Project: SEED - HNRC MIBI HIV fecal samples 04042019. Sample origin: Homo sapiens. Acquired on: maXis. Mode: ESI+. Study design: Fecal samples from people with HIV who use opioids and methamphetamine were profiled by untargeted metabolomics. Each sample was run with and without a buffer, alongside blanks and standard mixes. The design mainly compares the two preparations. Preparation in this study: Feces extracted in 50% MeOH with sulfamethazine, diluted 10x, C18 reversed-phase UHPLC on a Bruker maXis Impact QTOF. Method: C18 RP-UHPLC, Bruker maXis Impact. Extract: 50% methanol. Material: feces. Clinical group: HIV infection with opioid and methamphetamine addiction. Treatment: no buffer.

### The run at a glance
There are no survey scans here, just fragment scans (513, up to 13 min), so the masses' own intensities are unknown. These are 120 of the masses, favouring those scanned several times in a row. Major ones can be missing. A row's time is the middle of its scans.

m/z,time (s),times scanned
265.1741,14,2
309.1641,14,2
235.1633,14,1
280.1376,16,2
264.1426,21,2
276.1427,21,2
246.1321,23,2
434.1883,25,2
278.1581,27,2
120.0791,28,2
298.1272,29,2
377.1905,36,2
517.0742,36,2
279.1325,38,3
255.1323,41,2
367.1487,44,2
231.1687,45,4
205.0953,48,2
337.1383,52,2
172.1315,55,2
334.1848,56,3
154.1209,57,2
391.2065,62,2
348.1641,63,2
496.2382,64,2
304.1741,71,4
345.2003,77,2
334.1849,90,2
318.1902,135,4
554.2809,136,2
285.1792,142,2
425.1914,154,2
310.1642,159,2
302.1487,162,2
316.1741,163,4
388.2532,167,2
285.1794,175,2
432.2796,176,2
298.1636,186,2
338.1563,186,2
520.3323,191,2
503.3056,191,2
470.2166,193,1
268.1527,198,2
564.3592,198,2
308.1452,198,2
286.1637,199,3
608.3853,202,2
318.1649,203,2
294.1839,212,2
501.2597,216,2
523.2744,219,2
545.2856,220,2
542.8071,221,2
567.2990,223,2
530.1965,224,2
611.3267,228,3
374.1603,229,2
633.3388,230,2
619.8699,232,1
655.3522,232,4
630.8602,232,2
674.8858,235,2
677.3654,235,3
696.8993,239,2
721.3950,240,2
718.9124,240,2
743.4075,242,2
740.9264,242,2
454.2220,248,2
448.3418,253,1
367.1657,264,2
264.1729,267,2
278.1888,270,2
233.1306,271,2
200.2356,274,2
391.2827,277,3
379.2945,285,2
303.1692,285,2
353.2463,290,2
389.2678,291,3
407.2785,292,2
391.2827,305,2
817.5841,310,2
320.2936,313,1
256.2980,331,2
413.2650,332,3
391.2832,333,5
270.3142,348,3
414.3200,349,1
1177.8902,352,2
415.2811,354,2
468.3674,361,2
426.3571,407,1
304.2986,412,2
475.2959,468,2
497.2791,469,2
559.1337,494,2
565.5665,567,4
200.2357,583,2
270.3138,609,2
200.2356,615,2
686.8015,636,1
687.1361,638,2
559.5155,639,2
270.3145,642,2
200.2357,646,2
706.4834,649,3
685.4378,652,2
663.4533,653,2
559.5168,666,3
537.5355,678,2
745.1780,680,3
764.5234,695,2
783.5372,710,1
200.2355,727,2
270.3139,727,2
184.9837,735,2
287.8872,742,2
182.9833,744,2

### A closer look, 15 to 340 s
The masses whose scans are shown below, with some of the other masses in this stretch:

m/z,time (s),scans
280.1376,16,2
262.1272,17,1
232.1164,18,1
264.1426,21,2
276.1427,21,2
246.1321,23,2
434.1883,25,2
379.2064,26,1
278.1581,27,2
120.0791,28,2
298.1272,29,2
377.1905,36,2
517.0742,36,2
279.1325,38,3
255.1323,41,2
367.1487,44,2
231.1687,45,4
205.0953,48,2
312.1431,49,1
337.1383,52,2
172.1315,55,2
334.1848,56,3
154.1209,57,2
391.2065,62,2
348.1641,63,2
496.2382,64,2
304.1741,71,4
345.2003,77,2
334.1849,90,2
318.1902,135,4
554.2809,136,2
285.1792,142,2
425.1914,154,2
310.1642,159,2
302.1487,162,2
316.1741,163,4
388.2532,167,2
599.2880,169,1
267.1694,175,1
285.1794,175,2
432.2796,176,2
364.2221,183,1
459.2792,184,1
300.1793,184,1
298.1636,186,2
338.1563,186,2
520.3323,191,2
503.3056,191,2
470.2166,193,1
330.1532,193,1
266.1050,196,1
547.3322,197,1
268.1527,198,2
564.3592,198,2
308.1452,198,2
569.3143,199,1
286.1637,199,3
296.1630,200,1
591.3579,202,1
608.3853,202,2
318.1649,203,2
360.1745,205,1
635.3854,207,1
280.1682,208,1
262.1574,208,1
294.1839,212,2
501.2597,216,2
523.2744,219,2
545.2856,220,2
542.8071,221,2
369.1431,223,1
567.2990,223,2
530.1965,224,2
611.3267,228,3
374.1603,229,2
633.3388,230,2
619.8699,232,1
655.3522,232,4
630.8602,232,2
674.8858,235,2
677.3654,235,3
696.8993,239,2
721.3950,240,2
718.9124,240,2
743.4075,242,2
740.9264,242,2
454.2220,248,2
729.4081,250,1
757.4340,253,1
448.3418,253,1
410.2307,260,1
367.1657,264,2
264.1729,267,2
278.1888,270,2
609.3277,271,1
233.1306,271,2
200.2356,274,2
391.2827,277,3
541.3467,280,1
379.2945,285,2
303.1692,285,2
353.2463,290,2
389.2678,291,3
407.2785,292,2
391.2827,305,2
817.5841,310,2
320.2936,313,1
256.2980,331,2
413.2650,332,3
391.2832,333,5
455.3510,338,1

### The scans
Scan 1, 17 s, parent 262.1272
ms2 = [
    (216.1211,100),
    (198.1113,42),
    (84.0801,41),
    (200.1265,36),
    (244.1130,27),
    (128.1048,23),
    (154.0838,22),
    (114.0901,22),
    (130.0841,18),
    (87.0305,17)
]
Ion formula C11H20NO6+; adduct and structure open.
Peak assignments: 84.0801 C5H10N+ | 114.0901 C6H12NO+ | 128.1048 C7H14NO+ | 130.0841 C6H12NO2+ | 154.0838 C8H12NO2+ | 198.1113 C10H16NO3+ (CH2O2 + H2O lost) | 200.1265 C10H18NO3+ (CH2O3 lost) | 216.1211 C10H18NO4+ (CH2O2 lost)

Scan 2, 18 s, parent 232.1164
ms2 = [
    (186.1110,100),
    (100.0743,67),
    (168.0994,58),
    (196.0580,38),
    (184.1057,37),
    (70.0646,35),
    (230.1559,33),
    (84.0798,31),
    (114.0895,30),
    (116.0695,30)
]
Tentative composition C10H18NO5+.
Peak assignments: 70.0646 C4H8N+ | 84.0798 C5H10N+ | 100.0743 C5H10NO+ | 114.0895 C6H12NO+ | 116.0695 C5H10NO2+ | 168.0994 C9H14NO2+ (CH2O2 + H2O lost) | 186.1110 C9H16NO3+ (CH2O2 lost)

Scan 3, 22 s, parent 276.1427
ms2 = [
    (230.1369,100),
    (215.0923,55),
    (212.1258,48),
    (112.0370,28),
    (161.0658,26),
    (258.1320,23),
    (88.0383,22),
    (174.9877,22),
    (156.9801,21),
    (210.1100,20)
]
Ion formula C12H22NO6+; adduct and structure open.
Peak assignments: 88.0383 C3H6NO2+ | 112.0370 C5H6NO2+ | 210.1100 C11H16NO3+ | 212.1258 C11H18NO3+ (CH2O2 + H2O lost) | 230.1369 C11H20NO4+ (CH2O2 lost) | 258.1320 C12H20NO5+ (H2O lost)
Candidates for C12H23NO7 [M+H-H2O]+, with the chance of each: CC(C)CC(NCC(=O)C(O)C(O)C(O)CO)C(=O)O 0.17 | CC(C)CC(NC(C=O)C(O)C(O)C(O)CO)C(=O)O 0.16 | something else 0.67

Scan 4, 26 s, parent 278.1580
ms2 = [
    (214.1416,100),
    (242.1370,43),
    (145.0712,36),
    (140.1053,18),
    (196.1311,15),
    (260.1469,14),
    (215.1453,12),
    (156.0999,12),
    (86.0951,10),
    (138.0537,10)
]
Likely formula C12H23NO6 ([M+H]+, ion C12H24NO6+).
Peak assignments: 86.0951 C5H12N+ | 138.0537 C7H8NO2+ | 140.1053 C8H14NO+ | 156.0999 C8H14NO2+ | 196.1311 C11H18NO2+ | 214.1416 C11H20NO3+ (CH2O2 + H2O lost) | 242.1370 C12H20NO4+ (2 H2O lost) | 260.1469 C12H22NO5+ (H2O lost)

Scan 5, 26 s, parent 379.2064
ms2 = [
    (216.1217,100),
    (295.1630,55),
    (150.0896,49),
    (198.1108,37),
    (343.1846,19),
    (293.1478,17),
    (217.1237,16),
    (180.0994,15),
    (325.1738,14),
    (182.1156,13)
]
Likely formula C16H30N2O8 ([M+H]+, ion C16H31N2O8+). Likely class: Carboxylic acids and derivatives.
Peak assignments: 150.0896 C9H12NO+ | 180.0994 C10H14NO2+ | 182.1156 C10H16NO2+ | 198.1108 C10H16NO3+ | 216.1217 C10H18NO4+ | 293.1478 C15H21N2O4+ | 295.1630 C15H23N2O4+ | 325.1738 C16H25N2O5+ (3 H2O lost) | 343.1846 C16H27N2O6+ (2 H2O lost)
Candidates for C16H30N2O8 [M+H]+, with the chance of each: CC(C)C(NC(=O)C(NCC(=O)C(O)C(O)C(O)CO)C(C)C)C(=O)O (in silico) 0.10 | CC(C)C(NC(=O)C(NCC1(O)OCC(O)C(O)C1O)C(C)C)C(=O)O (in silico) 0.04 | something else 0.86

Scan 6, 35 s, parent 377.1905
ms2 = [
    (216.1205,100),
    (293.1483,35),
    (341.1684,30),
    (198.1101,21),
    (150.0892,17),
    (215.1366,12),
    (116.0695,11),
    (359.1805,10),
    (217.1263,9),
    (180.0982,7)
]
Likely formula C16H28N2O8 ([M+H]+, ion C16H29N2O8+).
Peak assignments: 116.0695 C5H10NO2+ | 150.0892 C9H12NO+ | 198.1101 C10H16NO3+ | 215.1366 C10H19N2O3+ | 216.1205 C10H18NO4+ | 293.1483 C15H21N2O4+ | 341.1684 C16H25N2O6+ (2 H2O lost)
Candidates for C16H28N2O8 [M+H]+, with the chance of each: CC(C)C(NCC(=O)C(O)C(O)C(O)CO)C(=O)N1CCCC1C(=O)O (in silico) 0.14 | something else 0.86

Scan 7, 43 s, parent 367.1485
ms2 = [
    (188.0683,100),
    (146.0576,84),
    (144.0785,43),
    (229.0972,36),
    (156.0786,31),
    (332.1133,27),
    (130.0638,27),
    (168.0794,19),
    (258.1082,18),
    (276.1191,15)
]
Level 3: C17H22N2O7 | [M+H]+ | 1-beta-D-Glucopyranosyl-L-tryptophan or isomer | NC(Cc1cn(C2OC(CO)C(O)C(O)C2O)c2ccccc12)C(=O)O.
Peak assignments: 130.0638 C9H8N+ | 144.0785 C10H10N+ | 146.0576 C9H8NO+ | 156.0786 C11H10N+ | 168.0794 C12H10N+ | 188.0683 C11H10NO2+ | 258.1082 C15H16NO3+ | 276.1191 C15H18NO4+ (C2H5NO3 lost)

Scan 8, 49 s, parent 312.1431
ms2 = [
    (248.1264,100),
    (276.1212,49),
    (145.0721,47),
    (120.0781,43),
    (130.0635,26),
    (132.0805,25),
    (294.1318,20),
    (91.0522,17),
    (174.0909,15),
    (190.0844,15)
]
Likely formula C15H21NO6 ([M+H]+, ion C15H22NO6+).
Peak assignments: 91.0522 C7H7+ | 130.0635 C9H8N+ | 132.0805 C9H10N+ | 190.0844 C11H12NO2+ | 248.1264 C14H18NO3+ (CH2O2 + H2O lost) | 276.1212 C15H18NO4+ (2 H2O lost) | 294.1318 C15H20NO5+ (H2O lost)
Candidates for C15H21NO6 [M+H]+, with the chance of each: CC1OC(O)(CNC(Cc2ccccc2)C(=O)O)C(O)C1O (in silico) 0.13 | something else 0.87

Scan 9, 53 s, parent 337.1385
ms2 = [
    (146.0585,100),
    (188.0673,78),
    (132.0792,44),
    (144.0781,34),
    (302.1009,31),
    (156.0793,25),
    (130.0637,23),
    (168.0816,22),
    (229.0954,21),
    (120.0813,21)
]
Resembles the [M+H]+ spectrum of 1-beta-D-Glucopyranosyl-L-tryptophan (NC(Cc1cn(C2OC(CO)C(O)C(O)C2O)c2ccccc12)C(=O)O, m/z 367.1500); the precursor differs by -CH2O. Formula C16H20N2O6, [M+H]+. The link is tentative.
Peak assignments: 130.0637 C9H8N+ | 132.0792 C9H10N+ | 144.0781 C10H10N+ | 146.0585 C9H8NO+ | 156.0793 C11H10N+ | 188.0673 C11H10NO2+ | 229.0954 C13H13N2O2+ | 302.1009 C16H16NO5+ (H2O + NH3 lost)

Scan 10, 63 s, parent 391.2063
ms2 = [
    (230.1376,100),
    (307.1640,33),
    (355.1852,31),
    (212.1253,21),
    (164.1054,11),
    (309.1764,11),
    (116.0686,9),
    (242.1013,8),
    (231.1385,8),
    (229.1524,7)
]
Likely formula C17H30N2O8 ([M+H]+, ion C17H31N2O8+). Likely class: Carboxylic acids and derivatives.
Peak assignments: 116.0686 C5H10NO2+ | 164.1054 C10H14NO+ | 212.1253 C11H18NO3+ | 229.1524 C11H21N2O3+ | 230.1376 C11H20NO4+ | 242.1013 C11H16NO5+ | 307.1640 C16H23N2O4+ | 309.1764 C16H25N2O4+ | 355.1852 C17H27N2O6+ (2 H2O lost)
Candidates for C17H30N2O8 [M+H]+, with the chance of each: CC(C)CC(NCC(=O)C(O)C(O)C(O)CO)C(=O)N1CCCC1C(=O)O (in silico) 0.17 | CCC(C)C(NCC(=O)C(O)C(O)C(O)CO)C(=O)N1CCCC1C(=O)O (in silico) 0.03 | something else 0.80

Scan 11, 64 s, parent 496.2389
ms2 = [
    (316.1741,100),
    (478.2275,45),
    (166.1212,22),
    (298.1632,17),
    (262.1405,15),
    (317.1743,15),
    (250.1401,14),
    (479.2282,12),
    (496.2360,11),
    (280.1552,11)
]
Likely formula C21H37NO12 ([M+H]+, ion C21H38NO12+).
Peak assignments: 166.1212 C10H16NO+ | 250.1401 C14H20NO3+ | 262.1405 C15H20NO3+ | 298.1632 C15H24NO5+ | 316.1741 C15H26NO6+ | 496.2360 C21H38NO12+ (precursor)

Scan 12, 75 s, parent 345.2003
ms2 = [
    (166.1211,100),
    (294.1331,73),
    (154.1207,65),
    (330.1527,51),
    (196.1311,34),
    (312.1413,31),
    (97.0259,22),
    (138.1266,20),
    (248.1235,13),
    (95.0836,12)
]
Ion formula C16H29N2O6+; adduct and structure open. Another ion of the same compound would help confirm this.
Peak assignments: 95.0836 C7H11+ | 138.1266 C9H16N+ | 154.1207 C9H16NO+ | 166.1211 C10H16NO+ | 196.1311 C11H18NO2+

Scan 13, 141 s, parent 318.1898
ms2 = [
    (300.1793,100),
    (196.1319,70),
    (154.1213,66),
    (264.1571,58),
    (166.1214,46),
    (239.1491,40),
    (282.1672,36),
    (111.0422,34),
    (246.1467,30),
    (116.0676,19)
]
Likely formula C15H27NO6 ([M+H]+, ion C15H28NO6+).
Peak assignments: 111.0422 C6H7O2+ | 154.1213 C9H16NO+ | 166.1214 C10H16NO+ | 196.1319 C11H18NO2+ | 239.1491 C13H21NO3+• | 246.1467 C15H20NO2+ | 264.1571 C15H22NO3+ (3 H2O lost) | 282.1672 C15H24NO4+ (2 H2O lost) | 300.1793 C15H26NO5+ (H2O lost)

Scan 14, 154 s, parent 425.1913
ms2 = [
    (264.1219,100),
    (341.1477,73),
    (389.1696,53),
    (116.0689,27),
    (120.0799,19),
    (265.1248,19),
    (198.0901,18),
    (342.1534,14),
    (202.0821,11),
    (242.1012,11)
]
Likely formula C20H28N2O8 ([M+H]+, ion C20H29N2O8+).
Peak assignments: 116.0689 C5H10NO2+ | 120.0799 C8H10N+ | 198.0901 C13H12NO+ | 242.1012 C11H16NO5+ | 264.1219 C14H18NO4+ | 341.1477 C19H21N2O4+ | 389.1696 C20H25N2O6+ (2 H2O lost)
Candidates for C20H28N2O8 [M+H]+, with the chance of each: O=C(CNC(Cc1ccccc1)C(=O)N1CCCC1C(=O)O)C(O)C(O)C(O)CO (in silico) 0.13 | O=C(O)C1CCCN1C(=O)C(Cc1ccccc1)NCC1(O)OC(CO)C(O)C1O (in silico) 0.04 | something else 0.83

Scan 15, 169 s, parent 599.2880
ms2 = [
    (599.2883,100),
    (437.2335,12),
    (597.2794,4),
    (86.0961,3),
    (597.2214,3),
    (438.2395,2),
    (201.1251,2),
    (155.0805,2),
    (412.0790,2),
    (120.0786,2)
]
Precursor loses C6H10O5 to 437.2335. Fragments with one fitting formula: 86.0961 C5H12N+. No confident formula. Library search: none.

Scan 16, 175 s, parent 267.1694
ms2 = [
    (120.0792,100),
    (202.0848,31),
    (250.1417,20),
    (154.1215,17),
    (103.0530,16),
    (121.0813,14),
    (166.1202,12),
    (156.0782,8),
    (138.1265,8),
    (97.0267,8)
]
Ion formula C14H23N2O3+; adduct and structure open.
Peak assignments: 97.0267 C5H5O2+ | 103.0530 C8H7+ | 120.0792 C8H10N+ | 138.1265 C9H16N+ | 154.1215 C9H16NO+ | 156.0782 C11H10N+ | 166.1202 C10H16NO+ | 250.1417 C14H20NO3+ (NH3 lost)
Candidates for C14H19NO3 [M+NH4]+, with the chance of each: 2-pentanamido-3-phenylpropanoic acid, CCCCC(=O)NC(Cc1ccccc1)C(=O)O 0.24 | something else 0.76

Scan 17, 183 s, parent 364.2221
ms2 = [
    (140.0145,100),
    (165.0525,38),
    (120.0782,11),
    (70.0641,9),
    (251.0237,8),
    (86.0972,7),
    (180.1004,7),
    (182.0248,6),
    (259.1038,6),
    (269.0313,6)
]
Ion formula C19H30N3O4+; adduct and structure open. This scan alone may not settle the call.

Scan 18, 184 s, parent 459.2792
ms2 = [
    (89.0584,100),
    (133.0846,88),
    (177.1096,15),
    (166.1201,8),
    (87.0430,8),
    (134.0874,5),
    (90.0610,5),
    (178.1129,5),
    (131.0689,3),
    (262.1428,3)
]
Likely decaethylene glycol, OCCOCCOCCOCCOCCOCCOCCOCCOCCOCCO (C20H42O11, [M+H]+). Likely class: Organooxygen compounds.
Peak assignments: 87.0430 C4H7O2+ | 89.0584 C4H9O2+ (piece *CCOCCO) | 133.0846 C6H13O3+ (piece *CCOCCOCCO) | 177.1096 C8H17O4+ (piece *CCOCCOCCOCCO)
Candidates for C20H42O11 [M+H]+, with the chance of each: decaethylene glycol, OCCOCCOCCOCCOCCOCCOCCOCCOCCOCCO 0.89 | something else 0.11

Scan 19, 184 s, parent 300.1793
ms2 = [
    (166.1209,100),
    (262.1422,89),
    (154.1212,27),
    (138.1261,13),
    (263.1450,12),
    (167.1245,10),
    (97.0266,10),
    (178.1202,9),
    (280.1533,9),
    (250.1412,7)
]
Tentative composition C15H26NO5+.
Peak assignments: 97.0266 C5H5O2+ | 138.1261 C9H16N+ | 154.1212 C9H16NO+ | 166.1209 C10H16NO+ | 178.1202 C11H16NO+ | 250.1412 C14H20NO3+

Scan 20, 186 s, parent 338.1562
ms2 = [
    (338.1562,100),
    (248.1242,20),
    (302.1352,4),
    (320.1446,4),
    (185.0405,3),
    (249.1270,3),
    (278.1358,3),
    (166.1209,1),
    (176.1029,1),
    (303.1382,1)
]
Likely formula C15H25NO6 ([M+Na]+, ion C15H25NNaO6+).
Peak assignments: 166.1209 C10H16NO+ | 176.1029 C9H15NNaO+ | 185.0405 C6H10NaO5+ | 278.1358 C15H20NO4+ | 320.1446 C15H23NNaO5+ (H2O lost) | 338.1562 C15H25NNaO6+ (precursor)

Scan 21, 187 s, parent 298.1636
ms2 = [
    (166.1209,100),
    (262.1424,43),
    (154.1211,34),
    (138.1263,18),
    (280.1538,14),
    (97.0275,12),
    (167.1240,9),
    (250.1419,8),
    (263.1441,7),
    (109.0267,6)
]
Ion formula C15H24NO5+; adduct and structure open.
Peak assignments: 97.0275 C5H5O2+ | 109.0267 C6H5O2+ | 138.1263 C9H16N+ | 154.1211 C9H16NO+ | 166.1209 C10H16NO+ | 250.1419 C14H20NO3+ (CH4O2 lost) | 262.1424 C15H20NO3+ (2 H2O lost)

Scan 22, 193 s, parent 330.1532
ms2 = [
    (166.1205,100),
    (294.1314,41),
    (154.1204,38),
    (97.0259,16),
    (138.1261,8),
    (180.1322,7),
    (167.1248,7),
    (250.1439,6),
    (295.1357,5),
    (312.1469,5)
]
Ion formula C15H24NO7+; adduct and structure open.
Peak assignments: 138.1261 C9H16N+ | 154.1204 C9H16NO+ | 166.1205 C10H16NO+ | 294.1314 C15H20NO5+ (2 H2O lost)

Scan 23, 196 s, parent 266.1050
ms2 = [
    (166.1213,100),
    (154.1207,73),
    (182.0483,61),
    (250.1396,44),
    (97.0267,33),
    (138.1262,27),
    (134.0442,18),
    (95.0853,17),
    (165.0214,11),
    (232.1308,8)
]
Tentatively CSc1nc(NCC=C(C)CO)c2[nH]cnc2n1 (C11H15N5OS, [M+H]+). This scan alone may not settle the call.
Peak assignments: 95.0853 C7H11+ | 97.0267 C3H3N3O+• | 134.0442 C5H4N5+ | 138.1262 C9H16N+ | 165.0214 C6H5N4S+ | 182.0483 C6H8N5S+ (C5H8O lost)
Candidates for C11H15N5OS [M+H]+, with the chance of each: CSc1nc(NCC=C(C)CO)c2[nH]cnc2n1 0.63 | something else 0.37

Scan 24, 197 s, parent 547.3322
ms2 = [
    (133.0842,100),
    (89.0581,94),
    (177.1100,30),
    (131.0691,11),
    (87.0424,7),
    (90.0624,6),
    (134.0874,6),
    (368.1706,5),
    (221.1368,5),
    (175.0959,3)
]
Likely dodecaethylene glycol, OCCOCCOCCOCCOCCOCCOCCOCCOCCOCCOCCOCCO (C24H50O13, [M+H]+). Likely class: Organooxygen compounds.
Peak assignments: 87.0424 C4H7O2+ | 89.0581 C4H9O2+ (piece *CCOCCO) | 131.0691 C6H11O3+ | 133.0842 C6H13O3+ (piece *CCOCCOCCO) | 177.1100 C8H17O4+ (piece *CCOCCOCCOCCO) | 221.1368 C10H21O5+ (piece *CCOCCOCCOCCOCCO)
Candidates for C24H50O13 [M+H]+, with the chance of each: dodecaethylene glycol, OCCOCCOCCOCCOCCOCCOCCOCCOCCOCCOCCOCCO 0.81 | something else 0.19

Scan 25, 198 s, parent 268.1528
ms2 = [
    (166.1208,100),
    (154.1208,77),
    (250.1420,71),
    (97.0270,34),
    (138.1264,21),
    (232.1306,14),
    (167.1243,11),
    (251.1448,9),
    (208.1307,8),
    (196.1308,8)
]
Ion formula C14H22NO4+; adduct and structure open.
Peak assignments: 97.0270 C5H5O2+ | 138.1264 C9H16N+ | 154.1208 C9H16NO+ | 166.1208 C10H16NO+ | 196.1308 C11H18NO2+ (C3H4O2 lost) | 208.1307 C12H18NO2+ (C2H4O2 lost) | 232.1306 C14H18NO2+ (2 H2O lost) | 250.1420 C14H20NO3+ (H2O lost)

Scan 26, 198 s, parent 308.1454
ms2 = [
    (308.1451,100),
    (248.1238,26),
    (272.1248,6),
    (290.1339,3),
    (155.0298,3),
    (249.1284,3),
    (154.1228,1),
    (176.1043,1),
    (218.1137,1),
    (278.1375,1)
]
Likely formula C14H23NO5 ([M+Na]+, ion C14H23NNaO5+).
Peak assignments: 155.0298 C5H8NaO4+ | 176.1043 C11H14NO+ | 248.1238 C12H19NNaO3+ (C2H4O2 lost) | 290.1339 C14H21NNaO4+ (H2O lost) | 308.1451 C14H23NNaO5+ (precursor)

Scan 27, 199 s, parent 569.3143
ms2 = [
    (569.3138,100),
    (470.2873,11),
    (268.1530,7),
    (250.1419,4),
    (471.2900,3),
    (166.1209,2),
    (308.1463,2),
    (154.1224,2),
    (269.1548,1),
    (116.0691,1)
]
Appears at about the same time as scan 24, and the two masses fit one molecule, C24H50O13, as [M+H]+ there and [M+Na]+ here. Without that clue: Fragments with one fitting formula: 116.0691 C5H10NO2+. No confident formula. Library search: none.

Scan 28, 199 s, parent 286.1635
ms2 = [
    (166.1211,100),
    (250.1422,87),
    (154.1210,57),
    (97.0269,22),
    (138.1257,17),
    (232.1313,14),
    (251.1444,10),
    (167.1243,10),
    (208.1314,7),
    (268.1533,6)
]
Comes out with scan 26, and the two masses fit one molecule, C14H23NO5, as [M+Na]+ there and [M+H]+ here. So this ion is probably C14H24NO5+.
Peak assignments: 97.0269 C5H5O2+ | 138.1257 C9H16N+ | 154.1210 C9H16NO+ | 166.1211 C10H16NO+ | 208.1314 C12H18NO2+ (C2H6O3 lost) | 232.1313 C14H18NO2+ (3 H2O lost) | 250.1422 C14H20NO3+ (2 H2O lost) | 268.1533 C14H22NO4+ (H2O lost)

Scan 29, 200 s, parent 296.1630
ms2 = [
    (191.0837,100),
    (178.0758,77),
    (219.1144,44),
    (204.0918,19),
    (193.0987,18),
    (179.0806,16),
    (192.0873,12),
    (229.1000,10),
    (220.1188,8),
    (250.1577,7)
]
Ion formula C19H22NO2+; adduct and structure open.
Peak assignments: 178.0758 C14H10+• | 191.0837 C15H11+ | 193.0987 C15H13+ | 204.0918 C16H12+• | 219.1144 C17H15+ (C2H7NO2 lost) | 229.1000 C18H13+ | 250.1577 C18H20N+ (CH2O2 lost)

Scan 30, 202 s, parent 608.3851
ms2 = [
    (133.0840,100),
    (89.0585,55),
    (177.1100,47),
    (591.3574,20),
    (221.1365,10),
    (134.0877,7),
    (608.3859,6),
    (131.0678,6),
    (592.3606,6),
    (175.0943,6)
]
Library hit: HO-PEG13-OH; C26H54O14; [M+NH4]+; OCCOCCOCCOCCOCCOCCOCCOCCOCCOCCOCCOCCOCCO.
Peak assignments: 89.0585 C4H9O2+ (piece *CCOCCO) | 133.0840 C6H13O3+ (piece *CCOCCOCCO) | 177.1100 C8H17O4+ (piece *CCOCCOCCOCCO) | 221.1365 C10H21O5+ (piece *CCOCCOCCOCCOCCO) | 608.3859 C26H58NO14+ (precursor)

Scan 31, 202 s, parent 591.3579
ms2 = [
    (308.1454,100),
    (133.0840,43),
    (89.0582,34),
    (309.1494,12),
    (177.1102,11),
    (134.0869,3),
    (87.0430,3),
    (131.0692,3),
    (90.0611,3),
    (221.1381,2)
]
Comes out with scan 30, and the two masses fit one molecule, C26H54O14, as [M+NH4]+ there and [M+H]+ here. Tentatively HO-PEG13-OH, OCCOCCOCCOCCOCCOCCOCCOCCOCCOCCOCCOCCOCCO (C26H54O14, [M+H]+).
Peak assignments: 89.0582 C4H9O2+ | 133.0840 C6H13O3+ | 177.1102 C8H17O4+
Candidates for C26H54O14 [M+H]+, with the chance of each: HO-PEG13-OH, OCCOCCOCCOCCOCCOCCOCCOCCOCCOCCOCCOCCOCCO 0.56 | something else 0.44

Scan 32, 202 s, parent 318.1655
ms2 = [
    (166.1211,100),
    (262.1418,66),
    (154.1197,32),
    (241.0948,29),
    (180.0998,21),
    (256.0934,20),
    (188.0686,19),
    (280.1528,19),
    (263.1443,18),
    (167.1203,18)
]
Tentative composition C13H24N3O6+. This spectrum alone may not be enough to confirm it.

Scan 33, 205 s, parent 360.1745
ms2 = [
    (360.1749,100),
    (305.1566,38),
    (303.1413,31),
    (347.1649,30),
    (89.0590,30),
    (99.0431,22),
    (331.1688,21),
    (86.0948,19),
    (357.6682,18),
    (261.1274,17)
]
Fragments with one fitting formula: 89.0590 C4H9O2+, 86.0948 C5H12N+. No confident formula. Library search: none.

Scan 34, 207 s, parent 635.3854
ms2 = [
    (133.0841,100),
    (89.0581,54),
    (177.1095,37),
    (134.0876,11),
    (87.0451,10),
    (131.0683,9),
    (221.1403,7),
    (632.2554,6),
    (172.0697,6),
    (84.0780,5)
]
Likely HO-PEG14-OH, OCCOCCOCCOCCOCCOCCOCCOCCOCCOCCOCCOCCOCCOCCO (C28H58O15, [M+H]+).
Peak assignments: 89.0581 C4H9O2+ (piece *CCOCCO) | 131.0683 C6H11O3+ | 133.0841 C6H13O3+ (piece *CCOCCOCCO) | 177.1095 C8H17O4+ (piece *CCOCCOCCOCCO)
Candidates for C28H58O15 [M+H]+, with the chance of each: HO-PEG14-OH, OCCOCCOCCOCCOCCOCCOCCOCCOCCOCCOCCOCCOCCOCCO 0.85 | something else 0.15

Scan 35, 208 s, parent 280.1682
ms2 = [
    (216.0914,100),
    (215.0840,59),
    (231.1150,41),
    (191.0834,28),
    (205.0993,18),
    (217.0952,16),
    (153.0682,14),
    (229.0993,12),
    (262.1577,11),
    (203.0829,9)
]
Likely E-10-Hydroxynortriptyline, CNCCC=C1c2ccccc2CC(O)c2ccccc21 (C19H21NO, [M+H]+).
Peak assignments: 153.0682 C12H9+ | 191.0834 C15H11+ (C4H11NO lost) | 203.0829 C16H11+ | 205.0993 C16H13+ (C3H9NO lost) | 216.0914 C17H12+• | 231.1150 C18H15+ | 262.1577 C19H20N+ (H2O lost)
Candidates for C19H21NO [M+H]+, with the chance of each: E-10-Hydroxynortriptyline, CNCCC=C1c2ccccc2CC(O)c2ccccc21 0.83 | something else 0.17

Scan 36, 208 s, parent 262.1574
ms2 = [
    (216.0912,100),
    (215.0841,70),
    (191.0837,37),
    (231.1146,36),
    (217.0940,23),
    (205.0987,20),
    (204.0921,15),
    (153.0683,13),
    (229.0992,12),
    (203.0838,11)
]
Elutes with scan 35, and together they fit one molecule, C19H21NO, as [M+H]+ there and [M+H-H2O]+ here. So this ion is probably C19H20N+.
Peak assignments: 153.0683 C12H9+ | 191.0837 C15H11+ (C4H9N lost) | 203.0838 C16H11+ (C3H9N lost) | 204.0921 C16H12+• | 205.0987 C16H13+ (C3H7N lost) | 216.0912 C17H12+• | 231.1146 C18H15+ (CH5N lost)

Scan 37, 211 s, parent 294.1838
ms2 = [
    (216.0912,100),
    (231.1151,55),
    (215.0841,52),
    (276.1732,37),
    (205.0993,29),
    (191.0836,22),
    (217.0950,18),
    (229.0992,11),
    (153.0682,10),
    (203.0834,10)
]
Likely formula C20H23NO ([M+H]+, ion C20H24NO+). Likely class: Dibenzocycloheptenes.
Peak assignments: 153.0682 C12H9+ | 191.0836 C15H11+ | 205.0993 C16H13+ (C4H11NO lost) | 216.0912 C17H12+• | 231.1151 C18H15+ | 276.1732 C20H22N+ (H2O lost)
Candidates for C20H23NO [M+H]+, with the chance of each: E-10-Hydroxyamitriptyline, CN(C)CCC=C1c2ccccc2CC(O)c2ccccc21 0.47 | CN(C)CCCC1(O)C=c2ccccc2=Cc2ccccc21 0.09 | CN(C)CCCC1(O)c2ccccc2C=Cc2ccccc21 0.05 | something else 0.39

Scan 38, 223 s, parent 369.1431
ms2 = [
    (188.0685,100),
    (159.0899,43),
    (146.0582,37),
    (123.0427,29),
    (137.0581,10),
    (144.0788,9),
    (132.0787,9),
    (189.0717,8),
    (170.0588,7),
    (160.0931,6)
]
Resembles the [M+H]+ spectrum of a known compound (O=C(CCc1ccccc1)NC(Cc1c[nH]c2ccccc12)C(=O)O, m/z 337.1547); the precursor differs by +O2. Likely C20H20N2O5, observed as [M+H]+. Likely change: two more oxygens. The link is tentative.
Peak assignments: 123.0427 C7H7O2+ | 132.0787 C9H10N+ | 137.0581 C8H9O2+ | 144.0788 C10H10N+ | 146.0582 C9H8NO+ | 159.0899 C10H11N2+ | 170.0588 C11H8NO+ | 188.0685 C11H10NO2+

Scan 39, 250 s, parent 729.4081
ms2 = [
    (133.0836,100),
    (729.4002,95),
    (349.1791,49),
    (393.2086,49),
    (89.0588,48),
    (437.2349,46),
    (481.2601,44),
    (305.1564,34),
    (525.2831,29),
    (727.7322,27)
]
Fragments with one fitting formula: 89.0588 C4H9O2+. No confident formula. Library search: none.

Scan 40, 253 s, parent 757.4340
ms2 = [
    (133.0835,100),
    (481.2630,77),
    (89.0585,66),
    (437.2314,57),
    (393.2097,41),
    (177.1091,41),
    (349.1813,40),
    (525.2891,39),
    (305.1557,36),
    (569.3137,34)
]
Fragments with one fitting formula: 89.0585 C4H9O2+. No confident formula. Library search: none.

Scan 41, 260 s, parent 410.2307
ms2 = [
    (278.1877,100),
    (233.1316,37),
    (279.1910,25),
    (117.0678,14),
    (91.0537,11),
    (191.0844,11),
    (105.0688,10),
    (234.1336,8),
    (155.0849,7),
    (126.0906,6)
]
Tentative composition C25H32NO4+.
Peak assignments: 91.0537 C7H7+ | 105.0688 C8H9+ | 117.0678 C9H9+ | 126.0906 C7H12NO+ | 155.0849 C12H11+ | 191.0844 C15H11+ | 233.1316 C18H17+ | 278.1877 C20H24N+

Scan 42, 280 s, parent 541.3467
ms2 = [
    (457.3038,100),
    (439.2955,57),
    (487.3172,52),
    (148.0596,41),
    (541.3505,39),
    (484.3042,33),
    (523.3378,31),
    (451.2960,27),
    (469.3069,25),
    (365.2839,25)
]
No confident formula. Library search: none.

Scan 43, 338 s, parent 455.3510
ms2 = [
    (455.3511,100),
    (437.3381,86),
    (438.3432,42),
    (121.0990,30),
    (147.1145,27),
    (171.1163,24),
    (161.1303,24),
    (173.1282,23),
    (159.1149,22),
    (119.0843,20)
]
Level 3: related to the [M+H-2H2O]+ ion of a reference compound, CC(CCC(=O)O)C1CCC2C3C(O)C(C)C4CC(O)CCC4(C)C3CC(O)C12C, with +C5H8 (+68.0626 Da). Ion formula C30H47O3+. The scaffold is a hypothesis.
Peak assignments: 119.0843 C9H11+ | 121.0990 C9H13+ | 147.1145 C11H15+ | 159.1149 C12H15+ | 161.1303 C12H17+ | 171.1163 C13H15+ | 437.3381 C30H45O2+ (H2O lost) | 455.3511 C30H47O3+ (precursor)

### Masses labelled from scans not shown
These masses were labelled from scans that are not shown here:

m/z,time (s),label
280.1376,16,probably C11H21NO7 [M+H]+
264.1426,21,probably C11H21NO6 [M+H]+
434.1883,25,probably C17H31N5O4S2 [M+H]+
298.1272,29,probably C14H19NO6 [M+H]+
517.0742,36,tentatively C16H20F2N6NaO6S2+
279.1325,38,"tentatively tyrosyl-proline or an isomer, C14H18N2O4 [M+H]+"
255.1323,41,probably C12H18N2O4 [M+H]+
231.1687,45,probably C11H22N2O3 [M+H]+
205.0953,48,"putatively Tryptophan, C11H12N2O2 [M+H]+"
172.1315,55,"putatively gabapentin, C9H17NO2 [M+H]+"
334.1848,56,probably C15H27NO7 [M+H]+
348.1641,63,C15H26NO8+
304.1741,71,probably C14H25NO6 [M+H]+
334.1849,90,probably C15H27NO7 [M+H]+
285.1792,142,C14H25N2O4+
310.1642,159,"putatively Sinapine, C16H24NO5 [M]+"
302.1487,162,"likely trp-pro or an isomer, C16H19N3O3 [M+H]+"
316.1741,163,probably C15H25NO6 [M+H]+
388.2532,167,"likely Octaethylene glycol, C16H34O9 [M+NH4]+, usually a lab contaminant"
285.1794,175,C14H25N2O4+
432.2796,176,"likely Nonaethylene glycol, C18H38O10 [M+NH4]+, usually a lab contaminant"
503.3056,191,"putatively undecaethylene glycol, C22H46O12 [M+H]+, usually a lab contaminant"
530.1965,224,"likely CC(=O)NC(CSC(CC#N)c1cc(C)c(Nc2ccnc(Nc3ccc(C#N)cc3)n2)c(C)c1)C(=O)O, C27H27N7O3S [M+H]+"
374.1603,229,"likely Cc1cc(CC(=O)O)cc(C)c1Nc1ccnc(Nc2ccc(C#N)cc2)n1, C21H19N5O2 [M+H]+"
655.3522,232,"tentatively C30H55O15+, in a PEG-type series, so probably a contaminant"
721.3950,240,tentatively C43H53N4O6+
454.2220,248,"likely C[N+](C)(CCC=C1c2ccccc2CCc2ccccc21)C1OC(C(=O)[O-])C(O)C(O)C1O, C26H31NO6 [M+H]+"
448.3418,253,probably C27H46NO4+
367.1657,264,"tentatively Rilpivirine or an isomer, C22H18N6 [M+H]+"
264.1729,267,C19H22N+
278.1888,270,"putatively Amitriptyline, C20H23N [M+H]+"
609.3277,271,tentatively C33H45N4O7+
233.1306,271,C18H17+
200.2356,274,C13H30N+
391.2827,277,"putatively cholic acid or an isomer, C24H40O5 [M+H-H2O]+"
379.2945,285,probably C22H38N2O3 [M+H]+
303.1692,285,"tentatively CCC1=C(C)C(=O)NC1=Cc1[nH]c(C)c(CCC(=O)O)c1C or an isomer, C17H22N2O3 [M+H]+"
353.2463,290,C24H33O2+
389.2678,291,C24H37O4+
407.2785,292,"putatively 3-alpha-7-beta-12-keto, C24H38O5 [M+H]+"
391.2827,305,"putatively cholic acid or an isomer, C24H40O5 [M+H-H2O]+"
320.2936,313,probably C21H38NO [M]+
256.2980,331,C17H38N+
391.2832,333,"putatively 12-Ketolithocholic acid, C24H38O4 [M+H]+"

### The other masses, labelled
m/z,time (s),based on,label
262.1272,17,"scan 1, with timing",probably [M+H-H2O]+ of the molecule that gives 280.1376 (C11H21NO7)
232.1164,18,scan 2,tentatively C10H18NO5+
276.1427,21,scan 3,C12H22NO6+
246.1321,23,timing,probably [M+H-H2O]+ of the molecule that gives 264.1426 (C11H21NO6)
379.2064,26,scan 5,probably C16H30N2O8 [M+H]+
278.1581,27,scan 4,probably C12H23NO6 [M+H]+
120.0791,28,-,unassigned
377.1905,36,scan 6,probably C16H28N2O8 [M+H]+
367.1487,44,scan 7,"tentatively 1-beta-D-Glucopyranosyl-L-tryptophan or an isomer, C17H22N2O7 [M+H]+"
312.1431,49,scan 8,probably C15H21NO6 [M+H]+
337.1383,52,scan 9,probably C16H20N2O6 [M+H]+
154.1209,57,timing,probably [M+H-H2O]+ of the molecule that gives 172.1315 (putatively gabapentin)
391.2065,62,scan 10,probably C17H30N2O8 [M+H]+
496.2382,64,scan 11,probably C21H37NO12 [M+H]+
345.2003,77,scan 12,probably C16H29N2O6+
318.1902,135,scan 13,probably C15H27NO6 [M+H]+
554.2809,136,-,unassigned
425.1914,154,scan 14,probably C20H28N2O8 [M+H]+
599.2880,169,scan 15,unassigned
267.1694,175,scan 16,C14H23N2O3+
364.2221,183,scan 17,probably C19H30N3O4+
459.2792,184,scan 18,"likely decaethylene glycol, C20H42O11 [M+H]+, usually a lab contaminant"
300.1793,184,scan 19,tentatively C15H26NO5+
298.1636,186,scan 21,C15H24NO5+
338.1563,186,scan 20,probably C15H25NO6 [M+Na]+
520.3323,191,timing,"probably [M+NH4]+ of the molecule that gives 503.3056 (putatively undecaethylene glycol), usually a lab contaminant"
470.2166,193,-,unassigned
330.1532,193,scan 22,C15H24NO7+
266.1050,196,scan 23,"tentatively CSc1nc(NCC=C(C)CO)c2[nH]cnc2n1, C11H15N5OS [M+H]+"
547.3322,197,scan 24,"likely dodecaethylene glycol, C24H50O13 [M+H]+, usually a lab contaminant"
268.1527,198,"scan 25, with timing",probably [M+H-H2O]+ of the molecule that gives 286.1637 (C14H23NO5)
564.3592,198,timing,"probably [M+NH4]+ of the molecule that gives 547.3322 (likely dodecaethylene glycol), usually a lab contaminant"
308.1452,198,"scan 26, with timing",probably [M+Na]+ of the molecule that gives 286.1637 (C14H23NO5)
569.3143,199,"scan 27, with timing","probably [M+Na]+ of the molecule that gives 547.3322 (likely dodecaethylene glycol), usually a lab contaminant"
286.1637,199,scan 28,probably C14H23NO5 [M+H]+
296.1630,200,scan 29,C19H22NO2+
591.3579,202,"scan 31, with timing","probably [M+H]+ of the molecule that gives 608.3853 (putatively HO-PEG13-OH), usually a lab contaminant"
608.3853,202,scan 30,"putatively HO-PEG13-OH, C26H54O14 [M+NH4]+, usually a lab contaminant"
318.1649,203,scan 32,tentatively C13H24N3O6+
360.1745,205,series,"likely an ethoxylated polymer, in a series 44.026 Da apart in neutral mass"
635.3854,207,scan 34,"likely HO-PEG14-OH, C28H58O15 [M+H]+, usually a lab contaminant"
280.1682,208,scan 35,"likely E-10-Hydroxynortriptyline, C19H21NO [M+H]+"
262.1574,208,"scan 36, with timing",probably [M+H-H2O]+ of the molecule that gives 280.1682 (likely E-10-Hydroxynortriptyline)
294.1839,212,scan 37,probably C20H23NO [M+H]+
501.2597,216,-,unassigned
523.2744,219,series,"likely an ethoxylated polymer, in a series 44.026 Da apart in neutral mass"
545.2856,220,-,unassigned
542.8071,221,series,"likely an ethoxylated polymer, in a series 44.026 Da apart in neutral mass"
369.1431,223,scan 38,probably C20H20N2O5 [M+H]+
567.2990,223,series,"likely an ethoxylated polymer, in a series 44.026 Da apart in neutral mass"
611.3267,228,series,"likely an ethoxylated polymer, in a series 44.026 Da apart in neutral mass"
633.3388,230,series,"likely an ethoxylated polymer, in a series 44.026 Da apart in neutral mass"
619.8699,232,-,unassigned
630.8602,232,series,"likely an ethoxylated polymer, in a series 44.026 Da apart in neutral mass"
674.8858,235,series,"likely an ethoxylated polymer, in a series 44.026 Da apart in neutral mass"
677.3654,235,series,"likely an ethoxylated polymer, in a series 44.026 Da apart in neutral mass"
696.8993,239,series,"likely an ethoxylated polymer, in a series 44.026 Da apart in neutral mass"
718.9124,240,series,"likely an ethoxylated polymer, in a series 44.026 Da apart in neutral mass"
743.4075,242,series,"likely an ethoxylated polymer, in a series 44.026 Da apart in neutral mass"
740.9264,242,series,"likely an ethoxylated polymer, in a series 44.026 Da apart in neutral mass"
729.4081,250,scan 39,unassigned
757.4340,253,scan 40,unassigned
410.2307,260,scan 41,tentatively C25H32NO4+
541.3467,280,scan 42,unassigned
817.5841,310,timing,probably [2M+H]+ of the molecule that gives 391.2827 (putatively cholic acid or an isomer)
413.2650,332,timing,probably [M+Na]+ of the molecule that gives 391.2832 (putatively 12-Ketolithocholic acid)
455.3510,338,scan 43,C30H47O3+

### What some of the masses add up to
- At 16 s, 2 masses probably come from one molecule, C11H21NO7: 280.1376 [M+H]+ and 262.1272 [M+H-H2O]+.
- At 21 s, 2 masses probably come from one molecule, C11H21NO6: 264.1426 [M+H]+ and 246.1321 [M+H-H2O]+.
- At 55 s, 2 masses probably come from one molecule, putatively gabapentin (C9H17NO2): 172.1315 [M+H]+ and 154.1209 [M+H-H2O]+.
- At 191 s, 2 masses probably come from one molecule, putatively undecaethylene glycol (C22H46O12), usually a lab contaminant: 503.3056 [M+H]+ and 520.3323 [M+NH4]+.
- At 197 s, 3 masses probably come from one molecule, likely dodecaethylene glycol (C24H50O13), usually a lab contaminant: 547.3322 [M+H]+, 569.3143 [M+Na]+ and 564.3592 [M+NH4]+.
- At 199 s, 3 masses probably come from one molecule, C14H23NO5: 286.1637 [M+H]+, 308.1452 [M+Na]+ and 268.1527 [M+H-H2O]+.
- At 202 s, 2 masses probably come from one molecule, putatively HO-PEG13-OH (C26H54O14), usually a lab contaminant: 608.3853 [M+NH4]+ and 591.3579 [M+H]+.
- At 208 s, 2 masses probably come from one molecule, likely E-10-Hydroxynortriptyline (C19H21NO): 280.1682 [M+H]+ and 262.1574 [M+H-H2O]+.
- At 305 s, 2 masses probably come from one molecule, putatively cholic acid or an isomer (C24H40O5): 391.2827 [M+H-H2O]+ and 817.5841 [2M+H]+.
- At 333 s, 2 masses probably come from one molecule, putatively 12-Ketolithocholic acid (C24H38O4): 391.2832 [M+H]+ and 413.2650 [M+Na]+.